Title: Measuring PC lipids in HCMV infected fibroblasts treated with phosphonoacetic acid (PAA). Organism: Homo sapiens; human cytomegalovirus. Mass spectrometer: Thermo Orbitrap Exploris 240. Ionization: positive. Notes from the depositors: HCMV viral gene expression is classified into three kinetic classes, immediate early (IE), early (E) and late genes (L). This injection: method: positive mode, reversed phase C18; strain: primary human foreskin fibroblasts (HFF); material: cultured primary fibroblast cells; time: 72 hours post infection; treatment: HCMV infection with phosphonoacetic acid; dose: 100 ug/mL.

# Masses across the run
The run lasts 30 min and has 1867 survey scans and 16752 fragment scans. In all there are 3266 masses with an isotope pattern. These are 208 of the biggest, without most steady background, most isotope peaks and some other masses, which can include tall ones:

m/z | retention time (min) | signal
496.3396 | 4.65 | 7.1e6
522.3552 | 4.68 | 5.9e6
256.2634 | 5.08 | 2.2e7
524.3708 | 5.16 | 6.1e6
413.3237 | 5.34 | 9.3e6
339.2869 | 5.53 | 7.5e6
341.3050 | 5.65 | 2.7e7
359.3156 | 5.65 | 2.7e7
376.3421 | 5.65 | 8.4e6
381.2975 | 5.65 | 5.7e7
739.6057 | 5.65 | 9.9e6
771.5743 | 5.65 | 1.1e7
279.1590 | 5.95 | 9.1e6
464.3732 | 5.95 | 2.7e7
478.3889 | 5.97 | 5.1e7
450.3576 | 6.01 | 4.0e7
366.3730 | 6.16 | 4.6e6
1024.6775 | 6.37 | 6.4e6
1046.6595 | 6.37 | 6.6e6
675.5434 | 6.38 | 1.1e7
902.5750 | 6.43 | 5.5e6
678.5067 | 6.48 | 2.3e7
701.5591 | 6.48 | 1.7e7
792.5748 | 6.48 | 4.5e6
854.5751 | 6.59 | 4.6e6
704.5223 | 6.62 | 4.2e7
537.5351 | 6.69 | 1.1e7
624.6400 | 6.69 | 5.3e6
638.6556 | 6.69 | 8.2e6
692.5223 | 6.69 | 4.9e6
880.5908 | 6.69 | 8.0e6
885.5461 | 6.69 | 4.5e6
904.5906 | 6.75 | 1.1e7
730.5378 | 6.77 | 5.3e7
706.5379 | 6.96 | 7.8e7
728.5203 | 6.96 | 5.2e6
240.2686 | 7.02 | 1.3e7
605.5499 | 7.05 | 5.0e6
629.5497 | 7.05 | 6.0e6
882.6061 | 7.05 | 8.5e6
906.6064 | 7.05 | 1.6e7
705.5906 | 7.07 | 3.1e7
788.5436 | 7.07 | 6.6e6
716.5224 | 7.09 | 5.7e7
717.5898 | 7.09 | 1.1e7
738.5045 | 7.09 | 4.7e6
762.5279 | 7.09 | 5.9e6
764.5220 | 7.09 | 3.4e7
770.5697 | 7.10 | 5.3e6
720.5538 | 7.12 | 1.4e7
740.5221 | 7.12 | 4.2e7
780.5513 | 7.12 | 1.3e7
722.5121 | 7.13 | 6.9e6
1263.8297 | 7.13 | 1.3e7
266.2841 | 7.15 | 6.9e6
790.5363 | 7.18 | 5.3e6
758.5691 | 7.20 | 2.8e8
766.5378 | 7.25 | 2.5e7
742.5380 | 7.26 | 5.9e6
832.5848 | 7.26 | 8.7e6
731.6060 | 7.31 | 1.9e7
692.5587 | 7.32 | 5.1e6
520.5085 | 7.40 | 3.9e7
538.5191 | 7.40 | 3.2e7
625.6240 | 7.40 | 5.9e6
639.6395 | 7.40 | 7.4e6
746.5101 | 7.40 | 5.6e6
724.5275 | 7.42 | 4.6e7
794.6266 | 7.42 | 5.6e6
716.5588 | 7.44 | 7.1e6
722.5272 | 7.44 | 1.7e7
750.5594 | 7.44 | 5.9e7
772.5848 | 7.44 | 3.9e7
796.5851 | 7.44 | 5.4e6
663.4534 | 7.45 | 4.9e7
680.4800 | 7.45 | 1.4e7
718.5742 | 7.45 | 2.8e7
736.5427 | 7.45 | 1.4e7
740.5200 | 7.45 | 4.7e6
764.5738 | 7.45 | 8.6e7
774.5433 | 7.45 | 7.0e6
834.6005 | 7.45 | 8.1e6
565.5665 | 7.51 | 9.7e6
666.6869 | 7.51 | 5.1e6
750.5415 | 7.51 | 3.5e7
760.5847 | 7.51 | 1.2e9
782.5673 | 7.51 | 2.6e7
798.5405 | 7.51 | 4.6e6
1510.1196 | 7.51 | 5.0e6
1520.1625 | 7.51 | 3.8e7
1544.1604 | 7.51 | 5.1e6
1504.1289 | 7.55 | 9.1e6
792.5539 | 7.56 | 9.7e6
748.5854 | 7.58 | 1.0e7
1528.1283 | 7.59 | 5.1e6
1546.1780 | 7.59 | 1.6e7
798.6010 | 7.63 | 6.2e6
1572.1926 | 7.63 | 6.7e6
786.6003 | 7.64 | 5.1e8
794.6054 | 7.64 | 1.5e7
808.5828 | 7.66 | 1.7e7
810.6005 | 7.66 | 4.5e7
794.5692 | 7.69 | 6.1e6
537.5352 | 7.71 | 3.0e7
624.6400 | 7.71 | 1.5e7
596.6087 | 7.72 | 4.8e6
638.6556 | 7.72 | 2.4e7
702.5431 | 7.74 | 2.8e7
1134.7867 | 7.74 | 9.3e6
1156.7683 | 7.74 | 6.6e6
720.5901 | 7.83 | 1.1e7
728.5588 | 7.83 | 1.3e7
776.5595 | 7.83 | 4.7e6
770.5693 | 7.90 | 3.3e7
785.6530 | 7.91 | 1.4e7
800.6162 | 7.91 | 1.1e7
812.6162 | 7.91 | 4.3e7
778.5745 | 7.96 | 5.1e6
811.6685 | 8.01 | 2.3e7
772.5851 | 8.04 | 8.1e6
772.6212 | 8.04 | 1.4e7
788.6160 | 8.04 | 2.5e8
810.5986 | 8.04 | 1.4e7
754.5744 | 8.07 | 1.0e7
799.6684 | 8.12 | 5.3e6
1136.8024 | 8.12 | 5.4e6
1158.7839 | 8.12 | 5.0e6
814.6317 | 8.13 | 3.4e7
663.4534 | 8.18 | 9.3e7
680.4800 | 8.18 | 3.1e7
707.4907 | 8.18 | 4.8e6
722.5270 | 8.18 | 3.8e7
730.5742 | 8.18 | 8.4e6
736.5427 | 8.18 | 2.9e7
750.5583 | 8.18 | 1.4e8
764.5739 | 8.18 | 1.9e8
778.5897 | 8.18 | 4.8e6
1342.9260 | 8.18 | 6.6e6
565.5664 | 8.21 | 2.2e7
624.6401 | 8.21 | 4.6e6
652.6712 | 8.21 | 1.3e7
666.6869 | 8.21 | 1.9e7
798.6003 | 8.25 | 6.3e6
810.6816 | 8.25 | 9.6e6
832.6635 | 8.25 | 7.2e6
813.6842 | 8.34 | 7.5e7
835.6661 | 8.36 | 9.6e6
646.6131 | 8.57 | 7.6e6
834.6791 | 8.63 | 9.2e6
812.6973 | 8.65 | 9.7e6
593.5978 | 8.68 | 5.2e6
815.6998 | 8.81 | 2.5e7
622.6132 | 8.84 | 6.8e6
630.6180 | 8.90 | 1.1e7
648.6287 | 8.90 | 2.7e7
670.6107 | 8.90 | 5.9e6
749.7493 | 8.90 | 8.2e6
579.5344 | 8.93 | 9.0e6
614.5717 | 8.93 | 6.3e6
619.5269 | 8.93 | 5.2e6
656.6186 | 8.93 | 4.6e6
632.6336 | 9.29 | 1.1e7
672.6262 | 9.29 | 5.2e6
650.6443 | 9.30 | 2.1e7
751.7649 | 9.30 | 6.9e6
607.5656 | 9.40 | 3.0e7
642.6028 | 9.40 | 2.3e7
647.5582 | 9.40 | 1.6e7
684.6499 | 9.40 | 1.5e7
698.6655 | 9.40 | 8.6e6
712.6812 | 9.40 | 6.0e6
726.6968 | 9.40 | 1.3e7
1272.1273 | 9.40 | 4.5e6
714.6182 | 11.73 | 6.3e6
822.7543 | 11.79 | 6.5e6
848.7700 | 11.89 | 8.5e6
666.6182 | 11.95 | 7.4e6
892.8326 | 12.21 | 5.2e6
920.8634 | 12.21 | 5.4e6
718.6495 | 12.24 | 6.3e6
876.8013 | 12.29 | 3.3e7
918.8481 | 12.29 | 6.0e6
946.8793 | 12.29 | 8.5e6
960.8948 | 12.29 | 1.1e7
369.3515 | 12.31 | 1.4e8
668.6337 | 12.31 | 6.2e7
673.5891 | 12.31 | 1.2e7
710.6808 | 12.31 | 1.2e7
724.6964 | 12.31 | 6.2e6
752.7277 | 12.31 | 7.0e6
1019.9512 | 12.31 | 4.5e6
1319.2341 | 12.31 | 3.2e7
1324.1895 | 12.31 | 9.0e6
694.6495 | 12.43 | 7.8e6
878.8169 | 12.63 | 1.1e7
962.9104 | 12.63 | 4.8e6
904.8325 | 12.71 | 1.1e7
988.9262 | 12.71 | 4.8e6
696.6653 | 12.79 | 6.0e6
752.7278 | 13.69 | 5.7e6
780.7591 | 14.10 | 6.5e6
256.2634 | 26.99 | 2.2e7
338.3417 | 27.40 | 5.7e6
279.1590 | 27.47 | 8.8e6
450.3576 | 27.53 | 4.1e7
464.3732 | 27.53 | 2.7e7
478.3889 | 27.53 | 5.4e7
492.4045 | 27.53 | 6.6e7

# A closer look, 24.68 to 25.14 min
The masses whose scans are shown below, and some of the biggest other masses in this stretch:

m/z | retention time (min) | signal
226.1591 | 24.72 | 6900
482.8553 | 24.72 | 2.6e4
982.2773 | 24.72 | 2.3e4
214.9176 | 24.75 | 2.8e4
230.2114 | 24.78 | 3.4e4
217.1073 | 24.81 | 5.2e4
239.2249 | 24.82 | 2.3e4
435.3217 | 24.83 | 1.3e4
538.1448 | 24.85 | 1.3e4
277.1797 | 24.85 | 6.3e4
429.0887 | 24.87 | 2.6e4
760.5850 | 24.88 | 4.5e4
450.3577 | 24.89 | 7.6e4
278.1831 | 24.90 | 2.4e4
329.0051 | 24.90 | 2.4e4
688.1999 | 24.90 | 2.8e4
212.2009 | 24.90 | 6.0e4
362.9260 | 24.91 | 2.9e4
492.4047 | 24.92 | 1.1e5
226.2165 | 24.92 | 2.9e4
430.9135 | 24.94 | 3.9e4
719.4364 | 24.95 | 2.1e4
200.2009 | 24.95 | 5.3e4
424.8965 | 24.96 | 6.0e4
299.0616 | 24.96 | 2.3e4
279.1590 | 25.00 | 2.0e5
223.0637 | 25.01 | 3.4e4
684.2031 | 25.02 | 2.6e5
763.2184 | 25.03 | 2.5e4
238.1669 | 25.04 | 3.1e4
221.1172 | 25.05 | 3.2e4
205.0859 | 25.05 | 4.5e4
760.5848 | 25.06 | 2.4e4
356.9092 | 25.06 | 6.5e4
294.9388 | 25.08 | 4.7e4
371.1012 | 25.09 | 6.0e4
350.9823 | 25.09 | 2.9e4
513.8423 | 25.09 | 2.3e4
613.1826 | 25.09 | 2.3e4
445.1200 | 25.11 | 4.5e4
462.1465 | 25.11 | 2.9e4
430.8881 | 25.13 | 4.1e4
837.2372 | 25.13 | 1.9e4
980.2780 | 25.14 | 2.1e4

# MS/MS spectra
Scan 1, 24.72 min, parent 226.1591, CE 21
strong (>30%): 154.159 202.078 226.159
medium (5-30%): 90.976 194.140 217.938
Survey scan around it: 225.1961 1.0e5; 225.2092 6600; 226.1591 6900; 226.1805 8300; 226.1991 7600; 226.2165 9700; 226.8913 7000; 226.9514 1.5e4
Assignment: Best ion formula, uncertain: C16H20N+. The spectrum may be mixed.

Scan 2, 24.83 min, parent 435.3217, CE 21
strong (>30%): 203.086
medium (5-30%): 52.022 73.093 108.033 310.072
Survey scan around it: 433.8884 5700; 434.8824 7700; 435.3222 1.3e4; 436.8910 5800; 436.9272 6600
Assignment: Formula candidates: C25H43N2O4+, score 0.25.

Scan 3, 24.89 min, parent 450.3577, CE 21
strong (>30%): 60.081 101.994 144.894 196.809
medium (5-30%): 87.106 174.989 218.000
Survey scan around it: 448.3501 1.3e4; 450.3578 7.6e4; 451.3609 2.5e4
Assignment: Best ion formula, uncertain: C27H48NO4+. Some main peaks are unassigned, so the spectrum may be mixed.

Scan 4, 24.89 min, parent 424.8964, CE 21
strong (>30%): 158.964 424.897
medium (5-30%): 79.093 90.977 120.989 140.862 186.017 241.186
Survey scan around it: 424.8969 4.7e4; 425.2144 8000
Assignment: Reads as inorganic or metal-containing ion. A better scan would help confirm this.

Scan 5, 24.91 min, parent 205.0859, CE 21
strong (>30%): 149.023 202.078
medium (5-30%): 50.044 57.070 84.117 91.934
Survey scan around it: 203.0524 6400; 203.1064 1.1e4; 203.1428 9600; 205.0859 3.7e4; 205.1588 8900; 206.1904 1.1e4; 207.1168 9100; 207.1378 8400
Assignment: Tentatively Monobutyl phthalate, CCCCOC(=O)c1ccccc1C(=O)O or a related isomer (C12H14O4, [M+H-H2O]+).

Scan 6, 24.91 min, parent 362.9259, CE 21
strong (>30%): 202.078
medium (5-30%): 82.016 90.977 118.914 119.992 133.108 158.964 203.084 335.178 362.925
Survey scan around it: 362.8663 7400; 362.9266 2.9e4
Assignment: Reads as salt cluster ion.

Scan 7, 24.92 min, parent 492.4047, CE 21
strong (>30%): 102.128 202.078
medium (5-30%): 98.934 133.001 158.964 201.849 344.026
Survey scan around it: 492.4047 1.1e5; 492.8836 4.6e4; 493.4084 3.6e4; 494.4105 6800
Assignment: Best ion formula, uncertain: C30H54NO4+. A better scan would help confirm this.

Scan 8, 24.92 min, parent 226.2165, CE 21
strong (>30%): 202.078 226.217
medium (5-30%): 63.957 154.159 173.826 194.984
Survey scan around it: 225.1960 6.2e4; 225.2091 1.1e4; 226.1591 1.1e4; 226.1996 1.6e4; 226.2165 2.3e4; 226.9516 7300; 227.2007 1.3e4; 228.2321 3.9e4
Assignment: Best ion formula, uncertain: C14H28NO+. A better scan would help confirm this. The spectrum may be mixed.

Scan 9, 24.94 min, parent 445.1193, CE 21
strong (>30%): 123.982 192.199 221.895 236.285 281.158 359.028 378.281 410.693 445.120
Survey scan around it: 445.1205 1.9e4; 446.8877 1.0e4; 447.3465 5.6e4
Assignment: Reads as siloxane background ion. A better scan would help confirm this.

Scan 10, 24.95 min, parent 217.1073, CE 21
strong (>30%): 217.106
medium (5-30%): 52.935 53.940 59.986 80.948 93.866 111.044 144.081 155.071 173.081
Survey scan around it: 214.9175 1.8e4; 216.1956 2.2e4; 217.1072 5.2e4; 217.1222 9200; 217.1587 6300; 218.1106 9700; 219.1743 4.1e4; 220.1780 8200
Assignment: Best ion formula, uncertain: C10H17O5+. This spectrum alone may not be enough to confirm it.
Peak assignments:
- 111.044 C6H7O2+
- 155.071 C8H11O3+ (C2H6O2 lost)
- 173.081 C8H13O4+ (C2H4O lost)
- 217.106 precursor
Ranked candidates:
- bis(2-hydroxyethyl) hexanedioate, O=C(CCCCC(=O)OCCO)OCCO as [M+H-H2O]+: 0.10
- Lactone G (AA-DEG), O=C1CCCCC(=O)OCCOCCO1 as [M+H]+: 0.10
- 6-[2-(2-hydroxyethoxy)ethoxy]-6-oxohexanoic acid, O=C(O)CCCCC(=O)OCCOCCO as [M+H-H2O]+: 0.07
- something else: 0.73

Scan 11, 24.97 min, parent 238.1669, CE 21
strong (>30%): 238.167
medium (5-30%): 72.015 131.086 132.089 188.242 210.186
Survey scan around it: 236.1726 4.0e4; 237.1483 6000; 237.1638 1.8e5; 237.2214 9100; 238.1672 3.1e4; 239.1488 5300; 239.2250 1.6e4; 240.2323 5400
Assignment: Ion formula C18H21+; adduct and structure open. What was isolated is the M+1 isotope of that ion.

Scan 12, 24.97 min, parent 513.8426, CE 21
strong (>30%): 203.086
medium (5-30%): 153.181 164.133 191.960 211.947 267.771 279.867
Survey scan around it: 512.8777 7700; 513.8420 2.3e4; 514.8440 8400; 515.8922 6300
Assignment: Reads as inorganic or metal-containing ion. A better scan would help confirm this.

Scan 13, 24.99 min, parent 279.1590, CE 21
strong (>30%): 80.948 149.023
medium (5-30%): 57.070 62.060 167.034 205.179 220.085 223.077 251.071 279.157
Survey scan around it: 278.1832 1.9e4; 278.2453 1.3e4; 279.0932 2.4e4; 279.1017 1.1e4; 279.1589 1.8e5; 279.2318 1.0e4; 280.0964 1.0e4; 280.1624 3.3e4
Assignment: Ion C16H23O4+, likely [M+H]+ of C16H22O4; structure open. Class: Benzene and substituted derivatives. A better scan would help confirm this.
Peak assignments:
- 57.070 C4H9+
- 149.023 C8H5O3+
- 167.034 C8H7O4+
- 279.157 precursor
Ranked candidates for C16H22O4 [M+H]+:
- Octyl hydrogen phthalate, CCCCCCCCOC(=O)c1ccccc1C(=O)O: 0.19
- Diisobutyl phthalate, CC(C)COC(=O)c1ccccc1C(=O)OCC(C)C: 0.05
- O=C1CCC2(CC1)OOC1(O2)C2CC3CC(C2)CC1C3: 0.03
- something else: 0.73

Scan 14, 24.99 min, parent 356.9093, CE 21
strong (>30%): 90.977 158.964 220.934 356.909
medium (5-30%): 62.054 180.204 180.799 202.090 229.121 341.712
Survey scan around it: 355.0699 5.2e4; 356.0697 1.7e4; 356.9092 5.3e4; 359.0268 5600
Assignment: Reads as inorganic or metal-containing ion.

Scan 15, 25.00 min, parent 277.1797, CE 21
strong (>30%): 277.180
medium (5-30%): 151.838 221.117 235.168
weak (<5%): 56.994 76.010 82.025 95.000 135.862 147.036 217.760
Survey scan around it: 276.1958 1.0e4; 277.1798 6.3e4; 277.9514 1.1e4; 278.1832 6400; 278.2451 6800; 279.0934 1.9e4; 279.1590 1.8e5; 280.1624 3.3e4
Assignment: Best ion formula, uncertain: C17H25O3+.

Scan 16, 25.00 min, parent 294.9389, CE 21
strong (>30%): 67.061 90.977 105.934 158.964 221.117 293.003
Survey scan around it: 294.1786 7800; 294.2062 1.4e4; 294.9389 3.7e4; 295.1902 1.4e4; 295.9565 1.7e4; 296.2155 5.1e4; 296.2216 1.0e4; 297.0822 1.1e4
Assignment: Reads as salt cluster ion.

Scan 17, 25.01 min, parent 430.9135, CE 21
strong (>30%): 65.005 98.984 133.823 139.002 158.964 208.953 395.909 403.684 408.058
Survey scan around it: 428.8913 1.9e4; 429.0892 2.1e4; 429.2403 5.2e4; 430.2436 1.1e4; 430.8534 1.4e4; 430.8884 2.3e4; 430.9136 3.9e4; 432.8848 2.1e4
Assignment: Reads as salt cluster ion. The spectrum may be mixed.

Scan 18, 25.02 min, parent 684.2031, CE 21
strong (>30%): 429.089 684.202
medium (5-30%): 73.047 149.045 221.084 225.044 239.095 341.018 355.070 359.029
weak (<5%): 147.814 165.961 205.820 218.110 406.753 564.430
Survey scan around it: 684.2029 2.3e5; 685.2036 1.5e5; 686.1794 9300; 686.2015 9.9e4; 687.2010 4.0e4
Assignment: Reads as siloxane background ion.

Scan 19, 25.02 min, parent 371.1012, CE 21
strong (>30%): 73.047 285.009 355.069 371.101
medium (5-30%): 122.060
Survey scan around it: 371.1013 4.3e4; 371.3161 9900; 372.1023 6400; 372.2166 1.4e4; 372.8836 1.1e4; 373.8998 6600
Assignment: Reads as siloxane background ion. A better scan would help confirm this.

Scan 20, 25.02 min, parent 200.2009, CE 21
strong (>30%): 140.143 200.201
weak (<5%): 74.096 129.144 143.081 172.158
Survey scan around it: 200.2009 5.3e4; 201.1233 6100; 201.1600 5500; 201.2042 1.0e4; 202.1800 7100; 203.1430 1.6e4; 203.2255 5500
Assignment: Ion C12H26NO+, likely [M+H]+ of C12H25NO; structure open.
Peak assignments:
- 74.096 C4H12N+
- 140.143 C9H18N+ (C3H8O lost)
- 200.201 precursor

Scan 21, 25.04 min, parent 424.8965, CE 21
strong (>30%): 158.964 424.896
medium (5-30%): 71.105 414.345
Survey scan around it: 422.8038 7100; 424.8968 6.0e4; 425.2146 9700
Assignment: Reads as inorganic or metal-containing ion. A better scan would help confirm this.

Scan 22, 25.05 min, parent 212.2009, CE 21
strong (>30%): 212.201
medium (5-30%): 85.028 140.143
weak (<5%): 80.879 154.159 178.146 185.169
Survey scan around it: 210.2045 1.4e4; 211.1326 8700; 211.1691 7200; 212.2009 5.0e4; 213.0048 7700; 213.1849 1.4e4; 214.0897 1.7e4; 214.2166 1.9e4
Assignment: Best ion formula, uncertain: C13H26NO+.
Peak assignments:
- 140.143 C9H18N+ (C4H8O lost)
- 154.159 C10H20N+ (C3H6O lost)
- 212.201 precursor

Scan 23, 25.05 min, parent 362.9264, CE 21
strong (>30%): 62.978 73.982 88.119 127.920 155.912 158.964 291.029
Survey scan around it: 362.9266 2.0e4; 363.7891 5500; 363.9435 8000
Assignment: Reads as salt cluster ion.

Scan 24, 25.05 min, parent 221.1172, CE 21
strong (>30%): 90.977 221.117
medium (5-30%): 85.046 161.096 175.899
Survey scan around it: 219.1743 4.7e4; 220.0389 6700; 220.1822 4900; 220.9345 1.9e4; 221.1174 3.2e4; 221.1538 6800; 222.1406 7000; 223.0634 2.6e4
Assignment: Best ion formula, uncertain: C13H17O3+. Possibly formed in the source.

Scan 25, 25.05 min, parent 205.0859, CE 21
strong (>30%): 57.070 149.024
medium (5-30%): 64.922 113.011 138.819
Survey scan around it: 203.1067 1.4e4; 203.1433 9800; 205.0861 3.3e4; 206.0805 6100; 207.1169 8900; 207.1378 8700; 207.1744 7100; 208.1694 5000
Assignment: Ion formula C12H13O3+; adduct and structure open.
Peak assignments:
- 57.070 C4H9+
- 149.024 C8H5O3+ (C4H8 lost)

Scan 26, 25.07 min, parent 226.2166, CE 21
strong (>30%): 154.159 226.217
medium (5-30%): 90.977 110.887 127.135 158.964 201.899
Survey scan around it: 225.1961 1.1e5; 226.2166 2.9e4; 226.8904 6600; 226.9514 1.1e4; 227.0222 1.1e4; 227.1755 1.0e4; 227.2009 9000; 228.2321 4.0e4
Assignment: Best ion formula, uncertain: C14H28NO+. A better scan would help confirm this.

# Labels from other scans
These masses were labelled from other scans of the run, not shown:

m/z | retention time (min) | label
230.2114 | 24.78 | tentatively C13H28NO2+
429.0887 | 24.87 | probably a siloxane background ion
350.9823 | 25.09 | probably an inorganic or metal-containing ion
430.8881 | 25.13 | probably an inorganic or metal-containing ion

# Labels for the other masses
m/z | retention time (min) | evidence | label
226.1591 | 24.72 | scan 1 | tentatively C16H20N+ (the spectrum may be mixed)
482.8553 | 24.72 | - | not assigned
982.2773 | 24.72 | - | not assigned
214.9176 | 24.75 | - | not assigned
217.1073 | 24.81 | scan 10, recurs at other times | tentatively C10H17O5+ (perhaps background, or a peak's tail)
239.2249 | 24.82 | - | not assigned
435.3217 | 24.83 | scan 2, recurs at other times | not assigned (perhaps background, or a peak's tail)
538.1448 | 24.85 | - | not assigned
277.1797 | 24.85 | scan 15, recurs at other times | tentatively C17H25O3+ (perhaps background, or a peak's tail)
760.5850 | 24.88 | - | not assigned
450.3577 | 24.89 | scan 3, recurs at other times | tentatively C27H48NO4+ (the spectrum may be mixed) (perhaps background, or a peak's tail)
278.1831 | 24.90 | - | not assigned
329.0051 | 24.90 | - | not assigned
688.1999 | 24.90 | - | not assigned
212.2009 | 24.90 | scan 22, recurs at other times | tentatively C13H26NO+ (perhaps background, or a peak's tail)
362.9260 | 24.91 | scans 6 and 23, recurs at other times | probably a salt cluster ion (perhaps background, or a peak's tail)
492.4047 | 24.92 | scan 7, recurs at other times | tentatively C30H54NO4+ (perhaps background, or a peak's tail)
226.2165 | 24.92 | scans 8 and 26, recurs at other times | tentatively C14H28NO+ (the spectrum may be mixed) (perhaps background, or a peak's tail)
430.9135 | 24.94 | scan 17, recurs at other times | probably a salt cluster ion (perhaps background, or a peak's tail)
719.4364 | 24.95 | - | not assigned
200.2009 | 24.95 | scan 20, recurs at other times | probably C12H25NO [M+H]+ (perhaps background, or a peak's tail)
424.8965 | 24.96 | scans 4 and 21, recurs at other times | probably an inorganic or metal-containing ion (perhaps background, or a peak's tail)
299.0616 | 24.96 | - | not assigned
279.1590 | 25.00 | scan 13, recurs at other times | probably C16H22O4 [M+H]+ (perhaps background, or a peak's tail)
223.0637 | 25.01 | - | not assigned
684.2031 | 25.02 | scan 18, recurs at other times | probably a siloxane background ion (perhaps background, or a peak's tail)
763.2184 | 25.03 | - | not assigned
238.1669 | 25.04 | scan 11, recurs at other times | perhaps an isotope peak of C18H21+ (perhaps background, or a peak's tail)
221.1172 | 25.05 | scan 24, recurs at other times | tentatively C13H17O3+ (perhaps background, or a peak's tail)
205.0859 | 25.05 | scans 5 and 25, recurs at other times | tentatively Monobutyl phthalate or an isomer, C12H14O4 [M+H-H2O]+, usually a lab contaminant (perhaps background, or a peak's tail)
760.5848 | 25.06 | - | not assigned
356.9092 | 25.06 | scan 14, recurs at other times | probably an inorganic or metal-containing ion (perhaps background, or a peak's tail)
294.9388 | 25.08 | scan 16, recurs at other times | probably a salt cluster ion (perhaps background, or a peak's tail)
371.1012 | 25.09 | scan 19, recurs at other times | probably a siloxane background ion (perhaps background, or a peak's tail)
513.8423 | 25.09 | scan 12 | probably an inorganic or metal-containing ion
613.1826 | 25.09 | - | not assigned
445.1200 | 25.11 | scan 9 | probably a siloxane background ion
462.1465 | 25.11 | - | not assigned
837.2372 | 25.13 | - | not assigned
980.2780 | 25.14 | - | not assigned